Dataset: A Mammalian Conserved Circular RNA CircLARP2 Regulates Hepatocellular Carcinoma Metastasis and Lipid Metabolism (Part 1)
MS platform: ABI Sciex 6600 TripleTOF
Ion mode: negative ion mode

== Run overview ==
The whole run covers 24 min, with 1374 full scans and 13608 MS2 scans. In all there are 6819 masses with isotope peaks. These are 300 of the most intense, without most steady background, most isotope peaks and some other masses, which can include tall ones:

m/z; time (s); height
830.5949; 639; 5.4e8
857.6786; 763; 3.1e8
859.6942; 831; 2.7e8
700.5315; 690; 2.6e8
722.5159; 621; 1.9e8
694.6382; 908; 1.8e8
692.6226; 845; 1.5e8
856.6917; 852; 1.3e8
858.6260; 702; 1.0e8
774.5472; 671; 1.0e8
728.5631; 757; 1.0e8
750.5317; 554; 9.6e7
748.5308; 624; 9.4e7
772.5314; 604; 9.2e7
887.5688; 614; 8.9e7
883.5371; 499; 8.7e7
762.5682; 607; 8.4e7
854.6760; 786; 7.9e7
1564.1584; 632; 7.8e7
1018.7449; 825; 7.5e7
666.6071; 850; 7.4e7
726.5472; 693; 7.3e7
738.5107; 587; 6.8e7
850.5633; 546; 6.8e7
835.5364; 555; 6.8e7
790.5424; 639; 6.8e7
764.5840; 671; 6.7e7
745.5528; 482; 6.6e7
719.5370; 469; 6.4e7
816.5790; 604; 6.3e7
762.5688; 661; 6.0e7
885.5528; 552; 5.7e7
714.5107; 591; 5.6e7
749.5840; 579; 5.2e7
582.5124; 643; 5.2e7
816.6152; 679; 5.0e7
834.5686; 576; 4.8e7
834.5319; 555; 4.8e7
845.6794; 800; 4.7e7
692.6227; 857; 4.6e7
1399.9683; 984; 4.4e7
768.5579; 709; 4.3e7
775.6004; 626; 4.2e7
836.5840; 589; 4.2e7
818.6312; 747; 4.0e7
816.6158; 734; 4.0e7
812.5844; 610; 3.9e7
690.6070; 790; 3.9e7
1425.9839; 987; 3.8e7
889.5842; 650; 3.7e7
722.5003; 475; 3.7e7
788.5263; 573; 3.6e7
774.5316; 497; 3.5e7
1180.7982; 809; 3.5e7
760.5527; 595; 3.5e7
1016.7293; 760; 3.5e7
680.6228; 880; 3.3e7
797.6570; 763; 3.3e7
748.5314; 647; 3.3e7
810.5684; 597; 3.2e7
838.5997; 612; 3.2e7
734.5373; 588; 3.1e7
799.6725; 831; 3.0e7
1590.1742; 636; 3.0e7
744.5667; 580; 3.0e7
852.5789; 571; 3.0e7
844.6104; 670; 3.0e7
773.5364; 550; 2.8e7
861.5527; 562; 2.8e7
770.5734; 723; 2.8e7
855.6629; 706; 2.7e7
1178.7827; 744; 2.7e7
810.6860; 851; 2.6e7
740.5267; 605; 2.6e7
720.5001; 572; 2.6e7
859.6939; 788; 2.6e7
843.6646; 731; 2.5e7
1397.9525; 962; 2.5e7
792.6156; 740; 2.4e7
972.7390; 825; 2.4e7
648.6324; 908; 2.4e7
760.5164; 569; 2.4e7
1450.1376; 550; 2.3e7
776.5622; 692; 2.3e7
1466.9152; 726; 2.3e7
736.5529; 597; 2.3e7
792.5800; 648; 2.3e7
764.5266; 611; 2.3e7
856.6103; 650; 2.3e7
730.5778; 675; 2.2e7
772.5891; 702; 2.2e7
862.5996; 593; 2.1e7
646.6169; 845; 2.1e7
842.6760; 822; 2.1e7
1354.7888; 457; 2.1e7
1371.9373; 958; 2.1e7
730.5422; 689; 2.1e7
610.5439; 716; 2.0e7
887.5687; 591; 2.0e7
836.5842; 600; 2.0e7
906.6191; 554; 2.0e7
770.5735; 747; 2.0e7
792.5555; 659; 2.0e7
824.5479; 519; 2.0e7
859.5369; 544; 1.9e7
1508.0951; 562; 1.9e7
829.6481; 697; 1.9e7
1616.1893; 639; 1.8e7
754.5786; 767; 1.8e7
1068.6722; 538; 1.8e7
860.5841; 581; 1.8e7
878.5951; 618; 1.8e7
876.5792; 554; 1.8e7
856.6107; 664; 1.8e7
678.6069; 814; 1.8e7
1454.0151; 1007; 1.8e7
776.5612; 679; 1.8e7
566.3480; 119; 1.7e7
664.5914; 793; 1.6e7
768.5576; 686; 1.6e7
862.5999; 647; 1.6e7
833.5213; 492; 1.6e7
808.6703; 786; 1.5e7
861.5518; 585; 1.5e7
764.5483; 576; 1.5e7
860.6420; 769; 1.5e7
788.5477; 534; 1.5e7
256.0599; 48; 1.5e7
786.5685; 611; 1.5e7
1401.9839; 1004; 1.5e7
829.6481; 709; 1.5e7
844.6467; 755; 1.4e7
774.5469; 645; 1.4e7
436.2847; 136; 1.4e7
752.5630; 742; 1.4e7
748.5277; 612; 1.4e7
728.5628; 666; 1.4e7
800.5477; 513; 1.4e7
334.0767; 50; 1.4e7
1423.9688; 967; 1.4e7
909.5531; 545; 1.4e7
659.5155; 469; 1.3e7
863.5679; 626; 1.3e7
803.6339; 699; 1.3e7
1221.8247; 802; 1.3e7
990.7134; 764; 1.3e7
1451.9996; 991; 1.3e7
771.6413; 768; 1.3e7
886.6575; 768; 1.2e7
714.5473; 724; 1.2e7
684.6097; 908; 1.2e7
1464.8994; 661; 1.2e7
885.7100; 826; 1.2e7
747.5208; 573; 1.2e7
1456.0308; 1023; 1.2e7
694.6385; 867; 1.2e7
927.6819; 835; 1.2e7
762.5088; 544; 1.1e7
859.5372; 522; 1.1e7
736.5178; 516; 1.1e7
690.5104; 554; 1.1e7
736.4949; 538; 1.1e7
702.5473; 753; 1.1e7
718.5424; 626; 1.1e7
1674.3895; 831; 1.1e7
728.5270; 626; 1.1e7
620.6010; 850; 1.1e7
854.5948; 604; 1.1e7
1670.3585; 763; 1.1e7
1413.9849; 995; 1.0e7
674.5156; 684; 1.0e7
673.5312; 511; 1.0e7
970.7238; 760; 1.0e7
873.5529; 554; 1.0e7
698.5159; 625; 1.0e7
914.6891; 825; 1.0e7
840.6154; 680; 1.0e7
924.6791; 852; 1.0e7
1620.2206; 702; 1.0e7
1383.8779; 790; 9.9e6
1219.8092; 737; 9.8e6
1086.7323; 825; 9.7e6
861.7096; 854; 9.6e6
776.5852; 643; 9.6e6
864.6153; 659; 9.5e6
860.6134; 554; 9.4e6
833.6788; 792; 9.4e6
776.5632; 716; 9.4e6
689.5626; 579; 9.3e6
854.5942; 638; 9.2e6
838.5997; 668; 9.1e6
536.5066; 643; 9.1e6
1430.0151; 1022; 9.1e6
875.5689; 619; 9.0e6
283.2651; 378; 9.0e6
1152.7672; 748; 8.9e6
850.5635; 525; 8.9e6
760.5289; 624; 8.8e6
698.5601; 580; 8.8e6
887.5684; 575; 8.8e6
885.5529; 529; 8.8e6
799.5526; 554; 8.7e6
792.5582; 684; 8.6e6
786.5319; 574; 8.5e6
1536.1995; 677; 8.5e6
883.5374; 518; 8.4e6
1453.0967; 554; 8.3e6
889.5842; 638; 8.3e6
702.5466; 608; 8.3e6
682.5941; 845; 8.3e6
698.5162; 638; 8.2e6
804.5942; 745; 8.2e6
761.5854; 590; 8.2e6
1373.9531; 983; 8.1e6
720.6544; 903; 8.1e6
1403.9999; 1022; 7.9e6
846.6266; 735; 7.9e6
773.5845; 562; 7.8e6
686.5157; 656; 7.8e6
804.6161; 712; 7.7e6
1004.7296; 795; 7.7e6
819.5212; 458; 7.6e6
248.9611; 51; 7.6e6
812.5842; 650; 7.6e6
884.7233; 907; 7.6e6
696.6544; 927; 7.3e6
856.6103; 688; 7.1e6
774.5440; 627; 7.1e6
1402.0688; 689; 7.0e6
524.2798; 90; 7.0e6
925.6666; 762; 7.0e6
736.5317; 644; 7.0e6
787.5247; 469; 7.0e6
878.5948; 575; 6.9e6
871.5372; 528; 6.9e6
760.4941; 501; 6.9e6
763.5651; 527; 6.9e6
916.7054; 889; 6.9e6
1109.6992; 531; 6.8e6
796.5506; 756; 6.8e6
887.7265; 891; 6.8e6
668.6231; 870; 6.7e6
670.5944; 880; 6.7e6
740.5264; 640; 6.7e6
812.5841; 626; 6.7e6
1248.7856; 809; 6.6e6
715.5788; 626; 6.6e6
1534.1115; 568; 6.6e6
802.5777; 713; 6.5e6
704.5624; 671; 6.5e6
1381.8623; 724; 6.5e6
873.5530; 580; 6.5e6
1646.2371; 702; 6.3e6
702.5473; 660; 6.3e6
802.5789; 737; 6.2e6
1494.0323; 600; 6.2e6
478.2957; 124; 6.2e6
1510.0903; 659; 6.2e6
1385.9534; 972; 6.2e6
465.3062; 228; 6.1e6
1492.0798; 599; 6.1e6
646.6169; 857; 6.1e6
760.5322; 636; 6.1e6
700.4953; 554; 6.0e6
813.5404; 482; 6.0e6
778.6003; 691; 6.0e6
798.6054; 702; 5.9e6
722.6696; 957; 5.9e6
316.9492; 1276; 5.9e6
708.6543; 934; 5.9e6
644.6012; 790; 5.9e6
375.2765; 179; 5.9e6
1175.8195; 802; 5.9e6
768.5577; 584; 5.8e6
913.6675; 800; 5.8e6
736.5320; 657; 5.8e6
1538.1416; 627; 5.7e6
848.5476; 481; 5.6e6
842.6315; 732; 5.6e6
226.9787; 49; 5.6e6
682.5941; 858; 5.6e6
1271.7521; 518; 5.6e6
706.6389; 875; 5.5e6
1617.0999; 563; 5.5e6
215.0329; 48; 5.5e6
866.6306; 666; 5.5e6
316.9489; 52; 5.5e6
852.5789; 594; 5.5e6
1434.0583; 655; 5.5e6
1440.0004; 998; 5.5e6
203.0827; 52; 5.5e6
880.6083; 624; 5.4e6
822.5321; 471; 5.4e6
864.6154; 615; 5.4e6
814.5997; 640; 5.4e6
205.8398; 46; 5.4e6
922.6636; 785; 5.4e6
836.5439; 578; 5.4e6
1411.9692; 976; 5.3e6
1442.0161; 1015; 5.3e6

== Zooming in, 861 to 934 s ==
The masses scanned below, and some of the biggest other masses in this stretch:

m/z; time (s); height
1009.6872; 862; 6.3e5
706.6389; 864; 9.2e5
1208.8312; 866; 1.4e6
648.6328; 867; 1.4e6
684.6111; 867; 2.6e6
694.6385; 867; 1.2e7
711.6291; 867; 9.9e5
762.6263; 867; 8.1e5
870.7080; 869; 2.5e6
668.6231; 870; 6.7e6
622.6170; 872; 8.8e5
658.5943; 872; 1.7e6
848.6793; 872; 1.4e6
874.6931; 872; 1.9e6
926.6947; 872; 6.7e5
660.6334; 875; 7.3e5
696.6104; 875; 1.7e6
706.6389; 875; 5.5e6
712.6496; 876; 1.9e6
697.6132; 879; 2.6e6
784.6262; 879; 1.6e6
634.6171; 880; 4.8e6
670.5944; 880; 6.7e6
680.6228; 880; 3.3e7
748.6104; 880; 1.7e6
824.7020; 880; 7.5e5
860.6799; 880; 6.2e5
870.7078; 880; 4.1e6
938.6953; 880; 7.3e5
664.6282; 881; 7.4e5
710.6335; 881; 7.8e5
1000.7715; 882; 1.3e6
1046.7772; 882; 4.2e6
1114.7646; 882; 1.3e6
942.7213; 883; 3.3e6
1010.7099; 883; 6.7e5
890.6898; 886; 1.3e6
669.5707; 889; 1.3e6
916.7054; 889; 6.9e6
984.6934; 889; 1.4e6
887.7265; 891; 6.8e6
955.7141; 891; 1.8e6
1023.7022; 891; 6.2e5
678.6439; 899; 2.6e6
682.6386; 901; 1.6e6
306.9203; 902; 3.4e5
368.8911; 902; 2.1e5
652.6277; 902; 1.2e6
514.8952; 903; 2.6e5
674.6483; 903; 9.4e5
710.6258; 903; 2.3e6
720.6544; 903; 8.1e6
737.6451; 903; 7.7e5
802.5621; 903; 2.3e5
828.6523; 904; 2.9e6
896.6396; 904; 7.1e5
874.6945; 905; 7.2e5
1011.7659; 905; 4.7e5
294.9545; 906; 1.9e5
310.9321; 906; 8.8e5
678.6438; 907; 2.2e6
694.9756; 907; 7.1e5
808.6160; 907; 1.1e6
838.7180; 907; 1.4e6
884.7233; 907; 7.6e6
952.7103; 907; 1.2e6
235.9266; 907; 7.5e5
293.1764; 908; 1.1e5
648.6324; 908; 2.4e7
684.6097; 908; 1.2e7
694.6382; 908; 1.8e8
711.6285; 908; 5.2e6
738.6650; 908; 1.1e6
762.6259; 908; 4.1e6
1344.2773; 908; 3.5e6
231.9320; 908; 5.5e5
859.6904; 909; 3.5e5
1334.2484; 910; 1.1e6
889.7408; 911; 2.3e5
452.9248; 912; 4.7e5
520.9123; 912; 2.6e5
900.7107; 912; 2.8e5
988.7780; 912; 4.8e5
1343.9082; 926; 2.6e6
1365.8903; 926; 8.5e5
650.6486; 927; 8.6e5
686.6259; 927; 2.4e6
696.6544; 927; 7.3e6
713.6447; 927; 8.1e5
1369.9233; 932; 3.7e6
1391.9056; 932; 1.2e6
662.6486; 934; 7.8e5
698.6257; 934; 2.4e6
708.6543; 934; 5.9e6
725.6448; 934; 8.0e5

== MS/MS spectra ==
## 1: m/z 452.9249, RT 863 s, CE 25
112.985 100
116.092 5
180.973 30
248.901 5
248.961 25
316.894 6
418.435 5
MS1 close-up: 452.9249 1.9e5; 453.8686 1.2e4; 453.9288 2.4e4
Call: Likely inorganic or metal-containing ion.

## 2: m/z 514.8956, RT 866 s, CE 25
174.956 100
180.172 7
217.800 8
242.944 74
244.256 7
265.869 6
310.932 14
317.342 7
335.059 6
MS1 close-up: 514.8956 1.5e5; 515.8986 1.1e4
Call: Likely inorganic or metal-containing ion.

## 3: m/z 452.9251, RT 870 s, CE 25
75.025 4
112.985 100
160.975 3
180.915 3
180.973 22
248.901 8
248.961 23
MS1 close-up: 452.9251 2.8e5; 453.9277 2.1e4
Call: Likely inorganic or metal-containing ion.

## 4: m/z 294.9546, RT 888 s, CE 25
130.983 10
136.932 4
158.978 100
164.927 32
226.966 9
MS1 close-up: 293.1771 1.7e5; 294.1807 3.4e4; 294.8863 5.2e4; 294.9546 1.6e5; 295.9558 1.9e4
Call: Likely inorganic or metal-containing ion.

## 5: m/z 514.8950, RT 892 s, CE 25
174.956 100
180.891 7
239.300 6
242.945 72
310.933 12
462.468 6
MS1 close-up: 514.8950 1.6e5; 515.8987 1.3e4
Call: Likely inorganic or metal-containing ion.

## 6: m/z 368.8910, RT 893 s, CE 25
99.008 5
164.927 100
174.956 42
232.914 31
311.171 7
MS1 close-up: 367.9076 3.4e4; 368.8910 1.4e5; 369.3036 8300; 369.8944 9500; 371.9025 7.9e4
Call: Likely inorganic or metal-containing ion.

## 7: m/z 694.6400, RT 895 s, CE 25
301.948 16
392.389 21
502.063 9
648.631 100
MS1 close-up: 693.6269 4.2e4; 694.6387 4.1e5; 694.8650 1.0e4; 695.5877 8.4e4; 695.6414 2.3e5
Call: Composition C43H84NO5-; not identified further. Likely class: Sphingolipids.
Annotated peaks: m/z 648.631 C42H82NO3-

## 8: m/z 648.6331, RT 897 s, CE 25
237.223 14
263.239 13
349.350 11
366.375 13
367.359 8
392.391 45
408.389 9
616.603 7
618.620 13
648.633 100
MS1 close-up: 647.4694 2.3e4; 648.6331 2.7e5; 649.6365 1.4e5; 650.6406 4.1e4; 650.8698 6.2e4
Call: Comes out with scan 7, and the two masses fit one molecule, C42H83NO3, as [M+HCOO]- there and [M-H]- here. Tentative: Cer 42:1;O2 (C42H83NO3, [M-H]-). Class: ceramide.
Annotated peaks: m/z 648.633 C42H82NO3- (precursor); m/z 392.391 C26H50NO-; m/z 367.359 C24H47O2-; m/z 366.375 C24H48NO-; m/z 263.239 C18H31O-; m/z 237.223 C16H29O-

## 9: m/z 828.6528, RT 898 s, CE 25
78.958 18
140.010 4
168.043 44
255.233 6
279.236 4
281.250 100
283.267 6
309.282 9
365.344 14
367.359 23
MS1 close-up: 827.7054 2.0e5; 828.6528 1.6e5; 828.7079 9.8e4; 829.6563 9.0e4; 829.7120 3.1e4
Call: Ion C47H91NO8P-, likely [M-H]- of C47H92NO8P; structure open. Likely class: Glycerophospholipids.
Annotated peaks: m/z 367.359 C24H47O2-; m/z 365.344 C24H45O2-; m/z 281.250 C18H33O2-; m/z 168.043 C4H11NO4P-

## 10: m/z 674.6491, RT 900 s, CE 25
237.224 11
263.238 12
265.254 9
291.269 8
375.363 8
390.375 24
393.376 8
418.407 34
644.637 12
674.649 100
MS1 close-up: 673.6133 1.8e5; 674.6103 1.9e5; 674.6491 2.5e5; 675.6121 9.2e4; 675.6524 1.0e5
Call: Composition C44H84NO3-; not identified further. Likely class: Sphingolipids.
Annotated peaks: m/z 674.649 C44H84NO3- (precursor); m/z 644.637 C43H82NO2-; m/z 418.407 C28H52NO-; m/z 390.375 C26H48NO-; m/z 265.254 C18H33O-; m/z 263.238 C18H31O-; m/z 237.224 C16H29O-

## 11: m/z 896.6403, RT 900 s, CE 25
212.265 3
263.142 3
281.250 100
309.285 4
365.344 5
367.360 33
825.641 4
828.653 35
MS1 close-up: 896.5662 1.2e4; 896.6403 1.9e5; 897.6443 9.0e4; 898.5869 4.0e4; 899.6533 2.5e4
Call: Appears at about the same time as scan 9, and the two masses fit one molecule, C47H92NO8P, as [M-H]- there and [M-H+HCOONa]- here. Tentatively the lipid PE 42:1 (C47H92NO8P, [M-H+HCOONa]-). This ion alone may not settle the call.
Annotated peaks: m/z 828.653 C47H91NO8P-; m/z 367.360 C24H47O2-; m/z 365.344 C24H45O2-; m/z 281.250 C18H33O2-

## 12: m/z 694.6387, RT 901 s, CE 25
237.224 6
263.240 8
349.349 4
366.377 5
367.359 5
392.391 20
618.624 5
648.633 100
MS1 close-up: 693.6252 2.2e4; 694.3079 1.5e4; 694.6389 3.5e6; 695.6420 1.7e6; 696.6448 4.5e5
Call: Appears at about the same time as scan 8, and together they fit one molecule, C42H83NO3, as [M-H]- there and [M+HCOO]- here. The ion is then C43H84NO5-.
Annotated peaks: m/z 648.633 C42H82NO3-; m/z 392.391 C26H50NO-; m/z 367.359 C24H47O2-; m/z 349.349 C24H45O-; m/z 263.240 C18H31O-; m/z 237.224 C16H29O-

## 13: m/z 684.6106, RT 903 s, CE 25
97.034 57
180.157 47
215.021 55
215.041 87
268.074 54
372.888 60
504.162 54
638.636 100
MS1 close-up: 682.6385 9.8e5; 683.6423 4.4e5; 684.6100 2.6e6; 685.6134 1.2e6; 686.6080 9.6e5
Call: Appears at about the same time as scan 8, and the two masses fit one molecule, C42H83NO3, as [M-H]- there and [M+Cl]- here. That would make the ion C42H83ClNO3-.

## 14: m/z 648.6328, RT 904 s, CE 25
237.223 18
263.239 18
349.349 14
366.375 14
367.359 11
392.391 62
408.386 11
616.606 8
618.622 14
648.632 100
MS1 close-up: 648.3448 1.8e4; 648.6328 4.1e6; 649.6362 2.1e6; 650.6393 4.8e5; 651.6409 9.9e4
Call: Elutes with scan 7, and together they fit one molecule, C42H83NO3, as [M+HCOO]- there and [M-H]- here. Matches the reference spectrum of Cer 42:1;O2: C42H83NO3, ion [M-H]-. Only the total of carbons and double bonds is known. (ceramide).
Annotated peaks: m/z 648.632 C42H82NO3- (precursor); m/z 408.386 C26H50NO2-; m/z 392.391 C26H50NO-; m/z 367.359 C24H47O2-; m/z 366.375 C24H48NO-; m/z 349.349 C24H45O-; m/z 263.239 C18H31O-; m/z 237.223 C16H29O-

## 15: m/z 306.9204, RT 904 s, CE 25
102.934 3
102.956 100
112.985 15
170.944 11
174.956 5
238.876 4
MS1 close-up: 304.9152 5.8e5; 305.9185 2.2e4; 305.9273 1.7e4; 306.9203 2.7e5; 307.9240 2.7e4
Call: Likely inorganic or metal-containing ion.

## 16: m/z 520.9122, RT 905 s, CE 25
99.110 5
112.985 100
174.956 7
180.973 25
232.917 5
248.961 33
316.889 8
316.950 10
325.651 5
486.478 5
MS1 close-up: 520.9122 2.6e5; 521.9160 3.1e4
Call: Likely inorganic or metal-containing ion.

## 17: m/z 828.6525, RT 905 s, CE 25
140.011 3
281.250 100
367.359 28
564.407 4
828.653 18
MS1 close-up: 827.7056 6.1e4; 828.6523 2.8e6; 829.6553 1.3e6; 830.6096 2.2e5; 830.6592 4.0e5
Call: Appears at about the same time as scan 11, and the two masses fit one molecule, C47H92NO8P, as [M-H+HCOONa]- there and [M-H]- here. Lipid: PE 18:1_24:0 (C47H92NO8P, [M-H]-).
Annotated peaks: m/z 828.653 C47H91NO8P- (precursor); m/z 367.359 C24H47O2-; m/z 281.250 C18H33O2-

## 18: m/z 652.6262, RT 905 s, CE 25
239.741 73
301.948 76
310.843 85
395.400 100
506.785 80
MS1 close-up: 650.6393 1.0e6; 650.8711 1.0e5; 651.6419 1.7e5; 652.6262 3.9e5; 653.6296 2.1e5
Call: Likely inorganic or metal-containing ion.

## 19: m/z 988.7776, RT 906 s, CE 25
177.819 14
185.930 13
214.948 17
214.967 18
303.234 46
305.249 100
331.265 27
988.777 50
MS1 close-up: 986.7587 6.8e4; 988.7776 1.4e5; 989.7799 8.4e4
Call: Tentatively the lipid PE 54:5 (C59H108NO8P, [M-H]-).
Annotated peaks: m/z 988.777 C59H107NO8P- (precursor); m/z 331.265 C22H35O2-; m/z 305.249 C20H33O2-; m/z 303.234 C20H31O2-

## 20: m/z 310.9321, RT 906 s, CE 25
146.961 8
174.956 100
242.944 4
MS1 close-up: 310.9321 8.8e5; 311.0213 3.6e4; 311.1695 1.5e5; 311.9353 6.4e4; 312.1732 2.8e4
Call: Likely inorganic or metal-containing ion.

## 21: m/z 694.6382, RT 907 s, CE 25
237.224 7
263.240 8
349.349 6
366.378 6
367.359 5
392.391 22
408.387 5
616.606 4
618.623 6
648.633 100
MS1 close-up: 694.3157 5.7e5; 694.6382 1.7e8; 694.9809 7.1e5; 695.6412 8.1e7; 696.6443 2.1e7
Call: Elutes with scan 14, and the two masses fit one molecule, C42H83NO3, as [M-H]- there and [M+HCOO]- here. That would make the ion C43H84NO5-.
Annotated peaks: m/z 648.633 C42H82NO3-; m/z 618.623 C41H80NO2-; m/z 408.387 C26H50NO2-; m/z 392.391 C26H50NO-; m/z 367.359 C24H47O2-; m/z 349.349 C24H45O-; m/z 263.240 C18H31O-; m/z 237.224 C16H29O-

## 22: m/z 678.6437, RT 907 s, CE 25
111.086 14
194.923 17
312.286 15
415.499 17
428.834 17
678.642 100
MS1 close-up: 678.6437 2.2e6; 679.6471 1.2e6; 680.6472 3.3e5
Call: Ion formula probably C43H84NO4-. A better scan would help confirm this.

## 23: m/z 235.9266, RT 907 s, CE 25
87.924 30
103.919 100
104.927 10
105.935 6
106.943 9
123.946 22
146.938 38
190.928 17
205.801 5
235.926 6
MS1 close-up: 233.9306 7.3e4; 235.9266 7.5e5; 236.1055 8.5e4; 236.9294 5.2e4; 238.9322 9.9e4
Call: Likely inorganic or metal-containing ion.

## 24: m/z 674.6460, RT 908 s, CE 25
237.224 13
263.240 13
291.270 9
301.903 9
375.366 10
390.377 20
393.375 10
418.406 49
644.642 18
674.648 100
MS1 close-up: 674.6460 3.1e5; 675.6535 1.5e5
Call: Ion C44H84NO3-, likely [M-H]- of C44H85NO3; structure open. Likely class: Sphingolipids.
Annotated peaks: m/z 674.648 C44H84NO3- (precursor); m/z 418.406 C28H52NO-; m/z 393.375 C26H49O2-; m/z 291.270 C20H35O-; m/z 237.224 C16H29O-

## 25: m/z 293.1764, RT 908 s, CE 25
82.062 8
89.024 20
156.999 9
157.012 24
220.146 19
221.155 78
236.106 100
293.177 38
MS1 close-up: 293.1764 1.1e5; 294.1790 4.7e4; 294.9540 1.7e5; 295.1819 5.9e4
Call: Ion C17H25O4-, likely [M-H]- of C17H26O4; structure open.
Annotated peaks: m/z 293.177 C17H25O4- (precursor); m/z 236.106 C13H16O4-•; m/z 221.155 C14H21O2-

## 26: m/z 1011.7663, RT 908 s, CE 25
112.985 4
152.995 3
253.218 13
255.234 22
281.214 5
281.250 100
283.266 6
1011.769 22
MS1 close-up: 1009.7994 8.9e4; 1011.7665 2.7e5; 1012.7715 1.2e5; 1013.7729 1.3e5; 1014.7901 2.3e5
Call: Ion C58H108O11P-, likely [M-H]- of C58H109O11P; structure open. Likely class: Glycerophospholipids.
Annotated peaks: m/z 1011.769 C58H108O11P- (precursor); m/z 283.266 C18H35O2-; m/z 281.250 C18H33O2-; m/z 255.234 C16H31O2-; m/z 253.218 C16H29O2-
Possible structures for C58H109O11P [M-H]- (probability): 0.16 CCCCCCCCC=CCCCCCCCC(=O)OCC(COP(=O)(O)OCC(O)COC(=O)CCCCCCCCCCCCCCC)OC(=O)CCCCCCCC=CCCCCCCCC; 0.13 CCCCCCCCC=CCCCCCCCC(=O)OCC(COP(=O)(O)OCC(CO)OC(=O)CCCCCCCCCCCCCCC)OC(=O)CCCCCCCC=CCCCCCCCC; 0.71 other

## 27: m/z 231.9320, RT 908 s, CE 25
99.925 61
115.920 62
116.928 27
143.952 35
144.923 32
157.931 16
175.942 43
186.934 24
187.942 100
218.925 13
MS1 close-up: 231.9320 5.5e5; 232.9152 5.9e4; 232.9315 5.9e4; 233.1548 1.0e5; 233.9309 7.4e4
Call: Likely inorganic or metal-containing ion.

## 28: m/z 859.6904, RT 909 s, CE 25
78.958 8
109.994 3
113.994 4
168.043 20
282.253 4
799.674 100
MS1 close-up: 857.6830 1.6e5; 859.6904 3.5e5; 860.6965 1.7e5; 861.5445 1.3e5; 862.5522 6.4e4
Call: Ion C48H96N2O8P-, likely [M+HCOO]- of C47H95N2O6P; structure open.
Annotated peaks: m/z 799.674 C46H92N2O6P-; m/z 168.043 C4H11NO4P-

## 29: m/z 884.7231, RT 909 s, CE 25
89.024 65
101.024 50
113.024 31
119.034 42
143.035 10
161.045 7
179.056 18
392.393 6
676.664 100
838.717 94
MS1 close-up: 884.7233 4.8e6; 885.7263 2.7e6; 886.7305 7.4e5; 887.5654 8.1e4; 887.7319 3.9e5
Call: Composition C51H98NO10-; not identified further. Likely class: Sphingolipids.
Annotated peaks: m/z 838.717 C50H96NO8-; m/z 676.664 C44H86NO3-; m/z 179.056 C6H11O6-; m/z 161.045 C6H9O5-; m/z 143.035 C6H7O4-; m/z 119.034 C4H7O4-

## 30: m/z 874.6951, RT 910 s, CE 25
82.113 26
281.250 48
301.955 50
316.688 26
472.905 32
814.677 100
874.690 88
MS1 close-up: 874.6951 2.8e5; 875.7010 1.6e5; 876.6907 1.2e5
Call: Composition C49H97NO9P-; not identified further. A better scan would help confirm this.

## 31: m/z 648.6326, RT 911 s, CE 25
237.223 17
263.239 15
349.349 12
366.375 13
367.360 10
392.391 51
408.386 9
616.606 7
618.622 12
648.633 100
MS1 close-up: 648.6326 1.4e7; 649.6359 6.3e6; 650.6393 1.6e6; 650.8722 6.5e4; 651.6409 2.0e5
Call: This mass peaks at the same time as that of scan 7, and the two masses fit one molecule, C42H83NO3, as [M+HCOO]- there and [M-H]- here. C42H83NO3, seen as [M-H]-: Cer 42:1;O2. Belongs to ceramide.
Annotated peaks: m/z 648.633 C42H82NO3- (precursor); m/z 408.386 C26H50NO2-; m/z 392.391 C26H50NO-; m/z 367.360 C24H47O2-; m/z 366.375 C24H48NO-; m/z 349.349 C24H45O-; m/z 263.239 C18H31O-; m/z 237.223 C16H29O-

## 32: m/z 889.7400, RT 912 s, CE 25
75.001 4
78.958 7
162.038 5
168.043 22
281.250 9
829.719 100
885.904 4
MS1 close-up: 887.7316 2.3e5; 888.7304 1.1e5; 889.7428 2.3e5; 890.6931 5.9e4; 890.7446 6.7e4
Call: sphingomyelin; SM 44:0;O2; C49H101N2O6P; [M+HCOO]-. Sum composition; the individual chains are not resolved.
Annotated peaks: m/z 829.719 C48H98N2O6P-; m/z 281.250 C18H33O2-; m/z 168.043 C4H11NO4P-

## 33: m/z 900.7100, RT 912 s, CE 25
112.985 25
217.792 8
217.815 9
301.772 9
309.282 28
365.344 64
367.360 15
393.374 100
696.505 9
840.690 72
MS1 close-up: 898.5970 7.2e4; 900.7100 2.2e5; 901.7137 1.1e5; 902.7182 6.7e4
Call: Ion C51H99NO9P-, likely [M+HCOO]- of C50H98NO7P; structure open. Likely class: Glycerophospholipids.
Annotated peaks: m/z 840.690 C49H95NO7P-; m/z 393.374 C26H49O2-; m/z 367.360 C24H47O2-; m/z 365.344 C24H45O2-

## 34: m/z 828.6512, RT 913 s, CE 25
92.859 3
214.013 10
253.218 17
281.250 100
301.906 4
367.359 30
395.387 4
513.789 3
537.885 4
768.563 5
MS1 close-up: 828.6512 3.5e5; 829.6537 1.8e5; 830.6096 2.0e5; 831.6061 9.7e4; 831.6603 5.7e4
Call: This mass peaks at the same time as that of scan 11, and together they fit one molecule, C47H92NO8P, as [M-H+HCOONa]- there and [M-H]- here. The ion is then C47H91NO8P-.
Annotated peaks: m/z 367.359 C24H47O2-; m/z 281.250 C18H33O2-; m/z 253.218 C16H29O2-; m/z 214.013 C4H9NO7P-

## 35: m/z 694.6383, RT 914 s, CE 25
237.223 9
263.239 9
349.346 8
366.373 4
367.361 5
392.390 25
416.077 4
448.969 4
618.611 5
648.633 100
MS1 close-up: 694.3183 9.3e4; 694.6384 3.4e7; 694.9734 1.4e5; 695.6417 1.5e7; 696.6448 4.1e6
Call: Comes out with scan 14, and together they fit one molecule, C42H83NO3, as [M-H]- there and [M+HCOO]- here. The ion is then C43H84NO5-.
Annotated peaks: m/z 648.633 C42H82NO3-; m/z 392.390 C26H50NO-; m/z 263.239 C18H31O-; m/z 237.223 C16H29O-

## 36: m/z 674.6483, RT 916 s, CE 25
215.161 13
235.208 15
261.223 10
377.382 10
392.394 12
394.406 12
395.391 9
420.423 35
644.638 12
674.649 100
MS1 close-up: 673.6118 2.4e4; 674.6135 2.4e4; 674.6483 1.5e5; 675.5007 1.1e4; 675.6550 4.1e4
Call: Ion C44H84NO3-, likely [M-H]- of C44H85NO3; structure open.
Annotated peaks: m/z 674.649 C44H84NO3- (precursor); m/z 644.638 C43H82NO2-; m/z 420.423 C28H54NO-; m/z 395.391 C26H51O2-; m/z 394.406 C26H52NO-; m/z 261.223 C18H29O-; m/z 235.208 C16H27O-

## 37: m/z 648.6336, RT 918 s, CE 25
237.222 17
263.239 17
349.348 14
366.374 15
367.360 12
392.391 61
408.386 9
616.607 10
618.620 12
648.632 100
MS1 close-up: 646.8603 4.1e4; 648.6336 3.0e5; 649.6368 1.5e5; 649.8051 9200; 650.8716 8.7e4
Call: This mass peaks at the same time as that of scan 7, and together they fit one molecule, C42H83NO3, as [M+HCOO]- there and [M-H]- here. [M-H]- of C42H83NO3. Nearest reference: Cer 42:1;O2; the fit is partial.
Annotated peaks: m/z 648.632 C42H82NO3- (precursor); m/z 408.386 C26H50NO2-; m/z 392.391 C26H50NO-; m/z 367.360 C24H47O2-; m/z 366.374 C24H48NO-; m/z 349.348 C24H45O-; m/z 263.239 C18H31O-; m/z 237.222 C16H29O-

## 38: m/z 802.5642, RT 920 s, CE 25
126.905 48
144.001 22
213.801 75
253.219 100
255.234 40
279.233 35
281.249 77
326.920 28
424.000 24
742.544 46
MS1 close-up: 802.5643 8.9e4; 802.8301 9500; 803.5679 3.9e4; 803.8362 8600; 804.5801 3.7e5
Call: Lipid: PC 34:2 (C42H80NO8P, [M+HCOO]-).
Annotated peaks: m/z 281.249 C18H33O2-; m/z 279.233 C18H31O2-; m/z 255.234 C16H31O2-; m/z 253.219 C16H29O2-

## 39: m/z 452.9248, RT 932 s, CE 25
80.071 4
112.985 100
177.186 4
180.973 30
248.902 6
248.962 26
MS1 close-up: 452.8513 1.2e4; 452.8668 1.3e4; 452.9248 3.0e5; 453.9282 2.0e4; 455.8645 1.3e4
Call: Likely inorganic or metal-containing ion.

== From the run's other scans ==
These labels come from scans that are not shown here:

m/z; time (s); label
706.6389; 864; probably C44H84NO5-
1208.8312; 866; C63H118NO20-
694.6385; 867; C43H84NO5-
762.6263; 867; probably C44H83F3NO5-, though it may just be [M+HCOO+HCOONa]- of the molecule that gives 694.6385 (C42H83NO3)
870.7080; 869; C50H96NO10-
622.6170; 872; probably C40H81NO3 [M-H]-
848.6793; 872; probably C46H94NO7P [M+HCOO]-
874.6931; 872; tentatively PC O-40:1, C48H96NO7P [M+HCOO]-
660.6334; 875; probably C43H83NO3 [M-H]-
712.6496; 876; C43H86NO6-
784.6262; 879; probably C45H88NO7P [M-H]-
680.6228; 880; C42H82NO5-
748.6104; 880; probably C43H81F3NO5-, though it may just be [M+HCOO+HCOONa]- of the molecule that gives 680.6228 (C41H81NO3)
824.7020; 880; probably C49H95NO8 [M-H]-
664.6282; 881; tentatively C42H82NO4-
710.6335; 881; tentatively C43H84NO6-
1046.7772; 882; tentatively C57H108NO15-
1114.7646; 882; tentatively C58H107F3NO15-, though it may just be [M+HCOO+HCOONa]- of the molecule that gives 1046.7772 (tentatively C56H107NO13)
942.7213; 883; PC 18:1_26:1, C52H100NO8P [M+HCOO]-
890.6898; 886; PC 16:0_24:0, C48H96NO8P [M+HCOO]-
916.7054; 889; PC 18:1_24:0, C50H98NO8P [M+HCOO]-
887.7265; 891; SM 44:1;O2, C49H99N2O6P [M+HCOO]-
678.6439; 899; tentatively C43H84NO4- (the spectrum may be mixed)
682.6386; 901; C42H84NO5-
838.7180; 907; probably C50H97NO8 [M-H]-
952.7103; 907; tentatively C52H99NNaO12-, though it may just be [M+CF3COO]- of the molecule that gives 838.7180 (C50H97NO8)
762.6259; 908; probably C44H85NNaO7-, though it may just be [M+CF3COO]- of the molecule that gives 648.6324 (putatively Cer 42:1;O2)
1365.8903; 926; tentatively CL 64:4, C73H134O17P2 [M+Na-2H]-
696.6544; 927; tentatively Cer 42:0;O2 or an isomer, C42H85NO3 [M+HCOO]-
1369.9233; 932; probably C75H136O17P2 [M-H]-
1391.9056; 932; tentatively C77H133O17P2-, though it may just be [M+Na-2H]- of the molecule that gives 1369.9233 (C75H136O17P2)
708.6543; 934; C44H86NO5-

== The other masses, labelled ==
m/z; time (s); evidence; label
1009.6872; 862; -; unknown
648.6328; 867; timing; probably [M-H]- of the molecule that gives 694.6385 (C42H83NO3)
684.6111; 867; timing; probably [M+Cl]- of the molecule that gives 694.6385 (C42H83NO3)
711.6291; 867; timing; probably [M+NO3]- of the molecule that gives 694.6385 (C42H83NO3)
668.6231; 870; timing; probably [M+HCOO]- of the molecule that gives 622.6170 (C40H81NO3)
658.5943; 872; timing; probably [M+Cl]- of the molecule that gives 622.6170 (C40H81NO3)
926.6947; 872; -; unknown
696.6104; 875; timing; probably [M+Cl]- of the molecule that gives 660.6334 (C43H83NO3)
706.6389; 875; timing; probably [M+HCOO]- of the molecule that gives 660.6334 (C43H83NO3)
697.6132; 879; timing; probably [M+NO3]- of the molecule that gives 680.6228 (C41H81NO3)
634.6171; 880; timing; probably [M-H]- of the molecule that gives 680.6228 (C41H81NO3)
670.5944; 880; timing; probably [M+Cl]- of the molecule that gives 680.6228 (C41H81NO3)
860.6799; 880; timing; probably [M+Cl]- of the molecule that gives 824.7020 (C49H95NO8)
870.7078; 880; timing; probably [M+HCOO]- of the molecule that gives 824.7020 (C49H95NO8)
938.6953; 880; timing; probably [M+CF3COO]- of the molecule that gives 824.7020 (C49H95NO8)
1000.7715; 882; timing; probably [M-H]- of the molecule that gives 1046.7772 (tentatively C56H107NO13)
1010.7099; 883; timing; probably [M+HCOO+HCOONa]- of the molecule that gives 942.7213 (PC 18:1_26:1)
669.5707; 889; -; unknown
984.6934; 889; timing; probably [M+HCOO+HCOONa]- of the molecule that gives 916.7054 (PC 18:1_24:0)
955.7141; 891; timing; probably [M+HCOO+HCOONa]- of the molecule that gives 887.7265 (SM 44:1;O2)
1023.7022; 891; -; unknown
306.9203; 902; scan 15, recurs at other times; probably an inorganic or metal-containing ion (perhaps background, or a peak's tail)
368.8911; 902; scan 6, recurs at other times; probably an inorganic or metal-containing ion (perhaps background, or a peak's tail)
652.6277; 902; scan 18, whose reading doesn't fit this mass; unknown
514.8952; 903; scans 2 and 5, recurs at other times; probably an inorganic or metal-containing ion (perhaps background, or a peak's tail)
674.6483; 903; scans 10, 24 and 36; probably C44H85NO3 [M-H]-
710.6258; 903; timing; probably [M+Cl]- of the molecule that gives 674.6483 (C44H85NO3)
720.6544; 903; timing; probably [M+HCOO]- of the molecule that gives 674.6483 (C44H85NO3)
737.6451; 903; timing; probably [M+NO3]- of the molecule that gives 674.6483 (C44H85NO3)
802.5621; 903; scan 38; PC 34:2, C42H80NO8P [M+HCOO]-
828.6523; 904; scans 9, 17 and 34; PE 18:1_24:0, C47H92NO8P [M-H]-
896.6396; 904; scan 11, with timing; probably [M-H+HCOONa]- of the molecule that gives 828.6523 (PE 18:1_24:0)
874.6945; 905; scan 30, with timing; probably C49H97NO9P-, though it may just be [M+Cl]- of the molecule that gives 838.7180 (C50H97NO8)
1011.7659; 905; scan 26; probably C58H109O11P [M-H]-
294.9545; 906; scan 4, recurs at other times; probably an inorganic or metal-containing ion (perhaps background, or a peak's tail)
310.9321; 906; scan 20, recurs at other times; probably an inorganic or metal-containing ion (perhaps background, or a peak's tail)
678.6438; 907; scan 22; tentatively C43H84NO4-
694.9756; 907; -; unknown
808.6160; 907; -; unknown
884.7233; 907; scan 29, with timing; probably [M+HCOO]- of the molecule that gives 838.7180 (C50H97NO8)
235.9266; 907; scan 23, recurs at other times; probably an inorganic or metal-containing ion (perhaps background, or a peak's tail)
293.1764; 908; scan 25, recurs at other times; probably C17H26O4 [M-H]- (perhaps background, or a peak's tail)
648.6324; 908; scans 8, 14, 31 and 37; putatively Cer 42:1;O2, C42H83NO3 [M-H]-
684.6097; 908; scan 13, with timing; probably [M+Cl]- of the molecule that gives 648.6324 (putatively Cer 42:1;O2)
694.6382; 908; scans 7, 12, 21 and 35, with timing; probably [M+HCOO]- of the molecule that gives 648.6324 (putatively Cer 42:1;O2)
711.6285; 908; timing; probably [M+NO3]- of the molecule that gives 648.6324 (putatively Cer 42:1;O2)
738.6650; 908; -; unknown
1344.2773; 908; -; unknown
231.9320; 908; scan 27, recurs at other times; probably an inorganic or metal-containing ion (perhaps background, or a peak's tail)
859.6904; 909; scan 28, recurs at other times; probably C47H95N2O6P [M+HCOO]- (perhaps background, or a peak's tail)
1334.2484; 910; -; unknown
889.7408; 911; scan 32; SM 44:0;O2, C49H101N2O6P [M+HCOO]-
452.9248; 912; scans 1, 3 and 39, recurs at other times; probably an inorganic or metal-containing ion (perhaps background, or a peak's tail)
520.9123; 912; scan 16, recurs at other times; probably an inorganic or metal-containing ion (perhaps background, or a peak's tail)
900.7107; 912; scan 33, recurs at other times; probably C50H98NO7P [M+HCOO]- (perhaps background, or a peak's tail)
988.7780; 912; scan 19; tentatively PE 54:5, C59H108NO8P [M-H]-
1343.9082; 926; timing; probably [M-H]- of the molecule that gives 1365.8903 (tentatively CL 64:4)
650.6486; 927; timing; probably [M-H]- of the molecule that gives 696.6544 (tentatively Cer 42:0;O2 or an isomer)
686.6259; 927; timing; probably [M+Cl]- of the molecule that gives 696.6544 (tentatively Cer 42:0;O2 or an isomer)
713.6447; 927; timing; probably [M+NO3]- of the molecule that gives 696.6544 (tentatively Cer 42:0;O2 or an isomer)
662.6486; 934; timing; probably [M-H]- of the molecule that gives 708.6543 (C43H85NO3)
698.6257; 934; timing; probably [M+Cl]- of the molecule that gives 708.6543 (C43H85NO3)
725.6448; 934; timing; probably [M+NO3]- of the molecule that gives 708.6543 (C43H85NO3)

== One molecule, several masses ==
- At 867 s, 4 masses probably come from one molecule, C42H83NO3: 694.6385 [M+HCOO]-, 648.6328 [M-H]-, 684.6111 [M+Cl]- and 711.6291 [M+NO3]-.
- At 872 s, 3 masses probably come from one molecule, C40H81NO3: 622.6170 [M-H]-, 668.6231 [M+HCOO]- and 658.5943 [M+Cl]-.
- At 875 s, 3 masses probably come from one molecule, C43H83NO3: 660.6334 [M-H]-, 706.6389 [M+HCOO]- and 696.6104 [M+Cl]-.
- At 880 s, 4 masses probably come from one molecule, C49H95NO8: 824.7020 [M-H]-, 870.7078 [M+HCOO]-, 860.6799 [M+Cl]- and 938.6953 [M+CF3COO]-.
- At 880 s, 4 masses probably come from one molecule, C41H81NO3: 680.6228 [M+HCOO]-, 634.6171 [M-H]-, 670.5944 [M+Cl]- and 697.6132 [M+NO3]-.
- At 882 s, 2 masses probably come from one molecule, C56H107NO13: 1046.7772 [M+HCOO]- and 1000.7715 [M-H]-.
- At 883 s, 2 masses probably come from one molecule, PC 18:1_26:1 (C52H100NO8P): 942.7213 [M+HCOO]- and 1010.7099 [M+HCOO+HCOONa]-.
- At 889 s, 2 masses probably come from one molecule, PC 18:1_24:0 (C50H98NO8P): 916.7054 [M+HCOO]- and 984.6934 [M+HCOO+HCOONa]-.
- At 891 s, 2 masses probably come from one molecule, SM 44:1;O2 (C49H99N2O6P): 887.7265 [M+HCOO]- and 955.7141 [M+HCOO+HCOONa]-.
- At 903 s, 4 masses probably come from one molecule, C44H85NO3: 674.6483 [M-H]-, 720.6544 [M+HCOO]-, 710.6258 [M+Cl]- and 737.6451 [M+NO3]-.
- At 904 s, 2 masses probably come from one molecule, PE 18:1_24:0 (C47H92NO8P): 828.6523 [M-H]- and 896.6396 [M-H+HCOONa]-.
- At 907 s, 2 masses probably come from one molecule, C50H97NO8: 838.7180 [M-H]- and 884.7233 [M+HCOO]-.
- At 908 s, 4 masses probably come from one molecule, putatively Cer 42:1;O2 (C42H83NO3): 648.6324 [M-H]-, 694.6382 [M+HCOO]-, 684.6097 [M+Cl]- and 711.6285 [M+NO3]-.
- At 926 s, 2 masses probably come from one molecule, tentatively CL 64:4 (C73H134O17P2): 1365.8903 [M+Na-2H]- and 1343.9082 [M-H]-.
- At 927 s, 4 masses probably come from one molecule, tentatively Cer 42:0;O2 or an isomer (C42H85NO3): 696.6544 [M+HCOO]-, 650.6486 [M-H]-, 686.6259 [M+Cl]- and 713.6447 [M+NO3]-.
- At 934 s, 4 masses probably come from one molecule, C43H85NO3: 708.6543 [M+HCOO]-, 662.6486 [M-H]-, 698.6257 [M+Cl]- and 725.6448 [M+NO3]-.